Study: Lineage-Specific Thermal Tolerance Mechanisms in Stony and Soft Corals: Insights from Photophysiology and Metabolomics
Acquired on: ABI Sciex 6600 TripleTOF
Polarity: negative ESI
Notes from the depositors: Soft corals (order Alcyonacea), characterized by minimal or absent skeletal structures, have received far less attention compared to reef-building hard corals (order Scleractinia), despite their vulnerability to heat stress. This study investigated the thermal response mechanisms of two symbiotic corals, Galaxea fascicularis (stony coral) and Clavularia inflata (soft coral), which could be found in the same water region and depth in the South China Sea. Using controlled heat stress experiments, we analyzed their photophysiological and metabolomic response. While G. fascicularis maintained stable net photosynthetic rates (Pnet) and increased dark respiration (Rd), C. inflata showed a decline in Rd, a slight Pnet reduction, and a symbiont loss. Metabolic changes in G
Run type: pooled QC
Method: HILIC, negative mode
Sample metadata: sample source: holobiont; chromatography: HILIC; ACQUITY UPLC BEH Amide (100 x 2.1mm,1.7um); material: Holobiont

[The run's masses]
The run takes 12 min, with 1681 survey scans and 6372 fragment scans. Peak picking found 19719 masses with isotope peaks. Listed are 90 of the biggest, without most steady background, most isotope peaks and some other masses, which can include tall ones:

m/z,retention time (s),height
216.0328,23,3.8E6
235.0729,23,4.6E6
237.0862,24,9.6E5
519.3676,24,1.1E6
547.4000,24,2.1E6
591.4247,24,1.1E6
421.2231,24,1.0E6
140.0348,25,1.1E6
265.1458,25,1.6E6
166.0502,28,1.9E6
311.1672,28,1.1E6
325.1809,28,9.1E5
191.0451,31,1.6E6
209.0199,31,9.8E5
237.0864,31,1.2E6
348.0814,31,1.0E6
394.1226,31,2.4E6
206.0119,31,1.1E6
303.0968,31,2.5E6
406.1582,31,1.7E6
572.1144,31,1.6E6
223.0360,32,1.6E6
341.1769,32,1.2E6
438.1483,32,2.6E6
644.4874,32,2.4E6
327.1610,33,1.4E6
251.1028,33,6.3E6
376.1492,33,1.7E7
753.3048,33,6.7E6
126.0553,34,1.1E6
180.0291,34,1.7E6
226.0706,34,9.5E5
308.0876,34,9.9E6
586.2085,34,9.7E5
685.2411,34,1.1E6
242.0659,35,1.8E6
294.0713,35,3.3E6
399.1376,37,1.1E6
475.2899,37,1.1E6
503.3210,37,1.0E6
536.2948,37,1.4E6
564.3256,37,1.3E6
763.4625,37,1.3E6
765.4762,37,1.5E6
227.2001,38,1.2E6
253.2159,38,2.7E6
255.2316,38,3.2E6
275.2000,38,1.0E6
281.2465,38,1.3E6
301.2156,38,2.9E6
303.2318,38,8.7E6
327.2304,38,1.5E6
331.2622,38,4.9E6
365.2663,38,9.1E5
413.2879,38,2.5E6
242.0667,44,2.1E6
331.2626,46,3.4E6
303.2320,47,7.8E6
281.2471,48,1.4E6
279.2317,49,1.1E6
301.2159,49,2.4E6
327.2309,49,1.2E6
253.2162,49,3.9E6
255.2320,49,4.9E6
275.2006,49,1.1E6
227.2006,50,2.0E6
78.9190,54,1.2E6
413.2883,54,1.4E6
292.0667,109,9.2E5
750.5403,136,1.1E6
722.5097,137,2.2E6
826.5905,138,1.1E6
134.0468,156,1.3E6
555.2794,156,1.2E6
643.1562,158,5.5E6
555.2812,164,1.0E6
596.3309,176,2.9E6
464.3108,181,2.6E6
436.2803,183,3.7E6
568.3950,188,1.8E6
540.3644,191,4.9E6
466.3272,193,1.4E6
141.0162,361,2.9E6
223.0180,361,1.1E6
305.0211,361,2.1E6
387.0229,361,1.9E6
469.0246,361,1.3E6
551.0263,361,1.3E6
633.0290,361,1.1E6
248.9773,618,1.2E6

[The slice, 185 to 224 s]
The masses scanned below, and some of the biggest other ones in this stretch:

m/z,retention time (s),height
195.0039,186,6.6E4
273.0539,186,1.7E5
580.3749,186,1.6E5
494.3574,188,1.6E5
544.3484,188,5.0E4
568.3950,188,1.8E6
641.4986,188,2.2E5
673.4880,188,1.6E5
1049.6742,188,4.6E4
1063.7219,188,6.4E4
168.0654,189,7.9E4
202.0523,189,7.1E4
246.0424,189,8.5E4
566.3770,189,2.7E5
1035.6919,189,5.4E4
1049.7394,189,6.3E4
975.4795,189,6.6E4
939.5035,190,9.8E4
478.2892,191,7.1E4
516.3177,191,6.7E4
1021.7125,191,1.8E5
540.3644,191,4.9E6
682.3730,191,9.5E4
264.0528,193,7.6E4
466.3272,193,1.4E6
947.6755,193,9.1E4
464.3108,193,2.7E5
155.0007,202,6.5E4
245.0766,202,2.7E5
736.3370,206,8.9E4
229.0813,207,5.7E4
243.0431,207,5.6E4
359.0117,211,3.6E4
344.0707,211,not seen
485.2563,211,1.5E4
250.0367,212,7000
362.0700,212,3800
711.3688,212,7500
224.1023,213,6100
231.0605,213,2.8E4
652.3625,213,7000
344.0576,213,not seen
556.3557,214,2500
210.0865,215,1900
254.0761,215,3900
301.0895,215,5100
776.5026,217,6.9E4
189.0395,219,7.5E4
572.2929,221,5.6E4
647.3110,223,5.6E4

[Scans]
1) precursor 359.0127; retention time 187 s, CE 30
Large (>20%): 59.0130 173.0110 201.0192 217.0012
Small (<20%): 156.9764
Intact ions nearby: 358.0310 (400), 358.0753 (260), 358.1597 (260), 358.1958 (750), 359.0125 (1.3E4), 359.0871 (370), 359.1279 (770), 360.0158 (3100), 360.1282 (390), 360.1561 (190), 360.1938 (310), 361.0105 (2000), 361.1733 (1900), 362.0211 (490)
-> Low-mass fragments fit 59.0130 C2H3O2-. No formula scored well. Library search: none.

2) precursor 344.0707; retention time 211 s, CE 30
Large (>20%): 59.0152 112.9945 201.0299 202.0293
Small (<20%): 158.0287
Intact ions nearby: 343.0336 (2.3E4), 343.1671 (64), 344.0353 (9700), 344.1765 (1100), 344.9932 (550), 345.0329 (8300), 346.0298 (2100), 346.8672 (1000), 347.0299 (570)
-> Formula candidates: C16H14N3O4S- 0.77. If right, neutral C16H15N3O4S, [M-H]-. If C16H14N3O4S-: assigned ions: 158.0287 C6H8NO2S-, 59.0152 C2H3O2-. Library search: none.

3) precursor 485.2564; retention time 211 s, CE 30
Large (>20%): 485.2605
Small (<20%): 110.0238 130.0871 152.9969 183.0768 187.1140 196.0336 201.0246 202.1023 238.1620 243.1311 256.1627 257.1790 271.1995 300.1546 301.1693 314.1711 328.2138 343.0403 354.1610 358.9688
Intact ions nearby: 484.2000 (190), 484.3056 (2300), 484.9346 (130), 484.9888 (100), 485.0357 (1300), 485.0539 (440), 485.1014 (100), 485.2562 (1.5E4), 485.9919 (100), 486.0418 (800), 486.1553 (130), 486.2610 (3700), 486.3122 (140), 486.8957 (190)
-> Best ion formula, uncertain: C22H37N4O8-. Estimated probability 0.50.
Fragment ions: 110.0238: C5H4NO2-; 130.0871: C6H12NO2-; 183.0768: C8H11N2O3-; 187.1140: C13H15O-; 201.0246: C5H5N4O5-; 238.1620: C17H20N-; 243.1311: C6H19N4O6-; 257.1790: C15H21N4-; 271.1995: C14H27N2O3-; 300.1546: C13H22N3O5-; 301.1693: C9H25N4O7-; 314.1711: C14H24N3O5-; 328.2138: C17H30NO5-; 485.2605: C22H37N4O8- (precursor)

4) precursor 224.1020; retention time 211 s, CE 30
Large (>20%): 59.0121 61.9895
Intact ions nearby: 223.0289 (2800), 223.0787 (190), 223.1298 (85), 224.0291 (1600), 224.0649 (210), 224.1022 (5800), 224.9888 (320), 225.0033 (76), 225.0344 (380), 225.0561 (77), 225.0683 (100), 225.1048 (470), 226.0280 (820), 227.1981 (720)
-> Best ion formula, uncertain: C10H14N3O3-. Estimated probability 0.63.

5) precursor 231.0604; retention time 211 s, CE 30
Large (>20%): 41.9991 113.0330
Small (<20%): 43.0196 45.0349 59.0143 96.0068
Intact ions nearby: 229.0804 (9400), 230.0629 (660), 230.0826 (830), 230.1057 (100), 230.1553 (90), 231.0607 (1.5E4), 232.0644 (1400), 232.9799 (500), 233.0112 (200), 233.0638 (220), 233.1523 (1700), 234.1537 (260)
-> C8H11N2O6-; most likely C8H12N2O6 as [M-H]-. No structure assigned. Estimated probability 0.79. Class: Carboxylic acids and derivatives.
Fragment ions: 41.9991: CNO-; 43.0196: C2H3O-; 45.0349: C2H5O-; 59.0143: C2H3O2-

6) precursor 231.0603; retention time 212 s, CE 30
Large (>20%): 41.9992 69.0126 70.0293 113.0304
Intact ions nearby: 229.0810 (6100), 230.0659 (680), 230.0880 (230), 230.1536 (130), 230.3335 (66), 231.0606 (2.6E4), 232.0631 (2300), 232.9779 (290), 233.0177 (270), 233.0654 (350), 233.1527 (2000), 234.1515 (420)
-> C8H11N2O6-; most likely C8H12N2O6 as [M-H]-. No structure assigned. This scan alone may not settle the call. Estimated probability 0.73.
Fragment ions: 41.9992: CNO-; 70.0293: C3H4NO-

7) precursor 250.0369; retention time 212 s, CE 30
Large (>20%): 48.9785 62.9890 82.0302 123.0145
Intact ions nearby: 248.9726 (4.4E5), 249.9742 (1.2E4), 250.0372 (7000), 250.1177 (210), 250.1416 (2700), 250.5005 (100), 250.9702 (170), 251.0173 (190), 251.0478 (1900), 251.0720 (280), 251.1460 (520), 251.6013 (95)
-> Best ion formula, uncertain: C6H13NNaO6S-. Another ion of the same compound would help confirm this. The spectrum may be mixed.

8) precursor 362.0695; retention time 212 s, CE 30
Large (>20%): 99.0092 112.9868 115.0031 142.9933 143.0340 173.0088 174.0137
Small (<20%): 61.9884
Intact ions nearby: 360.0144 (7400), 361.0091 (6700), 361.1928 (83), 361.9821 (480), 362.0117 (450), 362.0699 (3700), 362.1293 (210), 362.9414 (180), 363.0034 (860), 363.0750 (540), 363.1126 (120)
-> Low-mass fragments fit 115.0031 C4H3O4-, 99.0092 C4H3O3-. No formula scored well. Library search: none.

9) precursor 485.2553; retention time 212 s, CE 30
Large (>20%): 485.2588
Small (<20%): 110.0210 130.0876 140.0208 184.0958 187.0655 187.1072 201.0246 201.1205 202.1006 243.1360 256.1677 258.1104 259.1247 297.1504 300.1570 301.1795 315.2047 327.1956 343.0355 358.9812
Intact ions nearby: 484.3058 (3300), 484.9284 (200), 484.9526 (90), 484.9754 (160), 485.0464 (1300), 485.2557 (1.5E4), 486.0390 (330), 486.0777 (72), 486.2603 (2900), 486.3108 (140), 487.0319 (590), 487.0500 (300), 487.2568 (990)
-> Best ion formula, uncertain: C22H37N4O8-. Estimated probability 0.50.
Fragment ions: 130.0876: C6H12NO2-; 140.0208: C2H6NO6-; 187.1072: C8H15N2O3-; 201.0246: C5H5N4O5-; 297.1504: C19H21O3-; 300.1570: C13H22N3O5-; 485.2588: C22H37N4O8- (precursor)

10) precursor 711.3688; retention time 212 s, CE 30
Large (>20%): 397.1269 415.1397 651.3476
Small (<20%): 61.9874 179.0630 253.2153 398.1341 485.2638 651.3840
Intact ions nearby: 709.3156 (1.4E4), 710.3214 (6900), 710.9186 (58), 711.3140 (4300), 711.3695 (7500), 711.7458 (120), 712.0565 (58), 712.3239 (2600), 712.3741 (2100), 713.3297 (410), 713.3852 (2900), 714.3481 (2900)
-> Losses from the precursor: C2H4O2 to 651.3476. Formula candidates: C35H55N2O13- 0.10. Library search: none.

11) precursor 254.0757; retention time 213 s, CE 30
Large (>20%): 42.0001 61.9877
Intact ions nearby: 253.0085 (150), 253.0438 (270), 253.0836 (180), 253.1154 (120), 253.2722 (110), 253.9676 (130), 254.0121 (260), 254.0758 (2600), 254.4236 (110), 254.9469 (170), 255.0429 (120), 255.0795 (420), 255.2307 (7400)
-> Best ion formula, uncertain: C10H12N3O5-. Estimated probability 0.62.
Fragment ions: 42.0001: CNO-

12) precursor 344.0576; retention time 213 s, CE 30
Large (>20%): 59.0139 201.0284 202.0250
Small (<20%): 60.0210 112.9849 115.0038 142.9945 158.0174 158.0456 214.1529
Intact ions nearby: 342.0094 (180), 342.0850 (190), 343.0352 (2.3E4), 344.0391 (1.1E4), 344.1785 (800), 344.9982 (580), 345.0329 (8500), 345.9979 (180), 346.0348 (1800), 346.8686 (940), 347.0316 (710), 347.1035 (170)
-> Low-mass fragments fit 115.0038 C4H3O4-, 59.0139 C2H3O2-. No formula scored well. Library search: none.

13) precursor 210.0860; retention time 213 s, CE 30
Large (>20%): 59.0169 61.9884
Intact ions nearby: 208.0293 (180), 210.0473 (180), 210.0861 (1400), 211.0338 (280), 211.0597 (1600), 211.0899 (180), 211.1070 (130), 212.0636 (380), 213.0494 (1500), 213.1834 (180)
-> Best ion formula, uncertain: C9H12N3O3-. Estimated probability 0.57.

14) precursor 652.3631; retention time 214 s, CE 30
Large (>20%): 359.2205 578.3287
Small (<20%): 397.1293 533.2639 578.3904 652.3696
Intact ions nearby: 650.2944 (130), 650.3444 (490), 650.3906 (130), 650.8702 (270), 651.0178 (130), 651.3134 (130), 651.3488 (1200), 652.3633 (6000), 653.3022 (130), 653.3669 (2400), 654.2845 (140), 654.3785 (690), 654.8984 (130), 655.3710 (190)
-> Best ion formula, uncertain: C34H54NO11-. Estimated probability 0.57.
Fragment ions: 359.2205: C22H31O4-; 578.3287: C31H48NO9- loss of C3H6O2; 652.3696: C34H54NO11- (precursor)

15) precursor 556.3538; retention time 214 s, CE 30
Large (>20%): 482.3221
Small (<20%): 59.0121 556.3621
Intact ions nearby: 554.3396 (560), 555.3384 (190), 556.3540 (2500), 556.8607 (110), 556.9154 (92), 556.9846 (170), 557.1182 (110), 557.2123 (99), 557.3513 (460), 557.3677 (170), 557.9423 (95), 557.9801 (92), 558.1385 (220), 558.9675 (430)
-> Formula candidates: C26H55NO9P- 0.10. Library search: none.

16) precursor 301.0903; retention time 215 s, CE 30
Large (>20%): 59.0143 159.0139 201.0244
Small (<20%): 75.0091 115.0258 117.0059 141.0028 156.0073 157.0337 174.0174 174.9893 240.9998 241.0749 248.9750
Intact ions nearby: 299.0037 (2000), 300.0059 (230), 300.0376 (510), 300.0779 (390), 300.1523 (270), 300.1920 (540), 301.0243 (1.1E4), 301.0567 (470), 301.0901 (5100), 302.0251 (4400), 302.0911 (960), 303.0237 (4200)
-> Best ion formula, uncertain: C13H17O8-. This scan alone may not settle the call. Estimated probability 0.79. The spectrum may be mixed.
Fragment ions: 59.0143: C2H3O2-; 75.0091: C2H3O3-

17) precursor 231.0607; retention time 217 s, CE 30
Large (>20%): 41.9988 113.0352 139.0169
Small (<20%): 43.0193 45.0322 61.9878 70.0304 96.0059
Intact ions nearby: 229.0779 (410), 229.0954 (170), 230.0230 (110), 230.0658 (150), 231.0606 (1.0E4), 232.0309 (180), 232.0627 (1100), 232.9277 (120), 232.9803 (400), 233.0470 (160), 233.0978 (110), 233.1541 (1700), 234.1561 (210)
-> C8H11N2O6-; most likely C8H12N2O6 as [M-H]-. No structure assigned. Estimated probability 0.77. Class: Carboxylic acids and derivatives.
Fragment ions: 41.9988: CNO-; 43.0193: C2H3O-; 70.0304: C3H4NO-; 113.0352: C4H5N2O2-

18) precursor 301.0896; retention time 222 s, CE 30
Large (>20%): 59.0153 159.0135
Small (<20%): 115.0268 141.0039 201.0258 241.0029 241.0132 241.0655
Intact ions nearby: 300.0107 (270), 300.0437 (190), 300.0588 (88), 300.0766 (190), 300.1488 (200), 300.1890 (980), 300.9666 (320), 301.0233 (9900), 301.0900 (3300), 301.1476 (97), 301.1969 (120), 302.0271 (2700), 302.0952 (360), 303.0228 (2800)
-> Best ion formula, uncertain: C13H17O8-. This scan alone may not settle the call. Estimated probability 0.79. The spectrum may be mixed.
Fragment ions: 59.0153: C2H3O2-

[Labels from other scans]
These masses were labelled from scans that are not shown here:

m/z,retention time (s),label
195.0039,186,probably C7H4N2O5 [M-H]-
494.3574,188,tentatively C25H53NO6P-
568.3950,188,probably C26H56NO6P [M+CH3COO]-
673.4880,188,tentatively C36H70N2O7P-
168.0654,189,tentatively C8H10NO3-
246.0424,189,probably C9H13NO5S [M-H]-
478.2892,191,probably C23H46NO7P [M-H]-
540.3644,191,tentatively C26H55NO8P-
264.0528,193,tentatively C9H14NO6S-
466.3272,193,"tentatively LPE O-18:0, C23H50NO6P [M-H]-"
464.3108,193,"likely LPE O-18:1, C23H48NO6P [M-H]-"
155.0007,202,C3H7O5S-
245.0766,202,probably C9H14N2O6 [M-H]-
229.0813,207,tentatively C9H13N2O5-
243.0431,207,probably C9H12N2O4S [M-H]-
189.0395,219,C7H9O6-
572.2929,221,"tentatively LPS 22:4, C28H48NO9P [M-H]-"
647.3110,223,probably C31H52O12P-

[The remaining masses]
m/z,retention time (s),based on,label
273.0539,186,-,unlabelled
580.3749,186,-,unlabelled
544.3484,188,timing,probably [M+Cl]- of the molecule that gives 568.3950 (C26H56NO6P)
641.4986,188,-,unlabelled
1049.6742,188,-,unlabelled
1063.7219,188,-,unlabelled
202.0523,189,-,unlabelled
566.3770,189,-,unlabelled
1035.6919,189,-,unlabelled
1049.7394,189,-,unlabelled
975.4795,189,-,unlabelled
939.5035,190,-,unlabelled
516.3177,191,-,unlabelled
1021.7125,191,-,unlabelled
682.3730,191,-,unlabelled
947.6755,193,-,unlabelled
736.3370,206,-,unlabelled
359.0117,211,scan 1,unlabelled
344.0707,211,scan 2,unlabelled
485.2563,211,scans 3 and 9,tentatively C22H37N4O8-
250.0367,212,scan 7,tentatively C6H13NNaO6S- (the spectrum may be mixed)
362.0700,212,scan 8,unlabelled
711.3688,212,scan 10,unlabelled
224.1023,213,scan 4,tentatively C10H14N3O3-
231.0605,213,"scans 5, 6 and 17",probably C8H12N2O6 [M-H]-
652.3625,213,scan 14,tentatively C34H54NO11-
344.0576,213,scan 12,unlabelled
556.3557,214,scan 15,unlabelled
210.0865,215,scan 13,tentatively C9H12N3O3-
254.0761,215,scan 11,tentatively C10H12N3O5-
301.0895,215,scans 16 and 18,tentatively C13H17O8- (the spectrum may be mixed)
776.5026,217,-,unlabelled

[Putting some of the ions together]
- At 188 s, 2 masses probably come from one molecule, C26H56NO6P: 568.3950 [M+CH3COO]- and 544.3484 [M+Cl]-.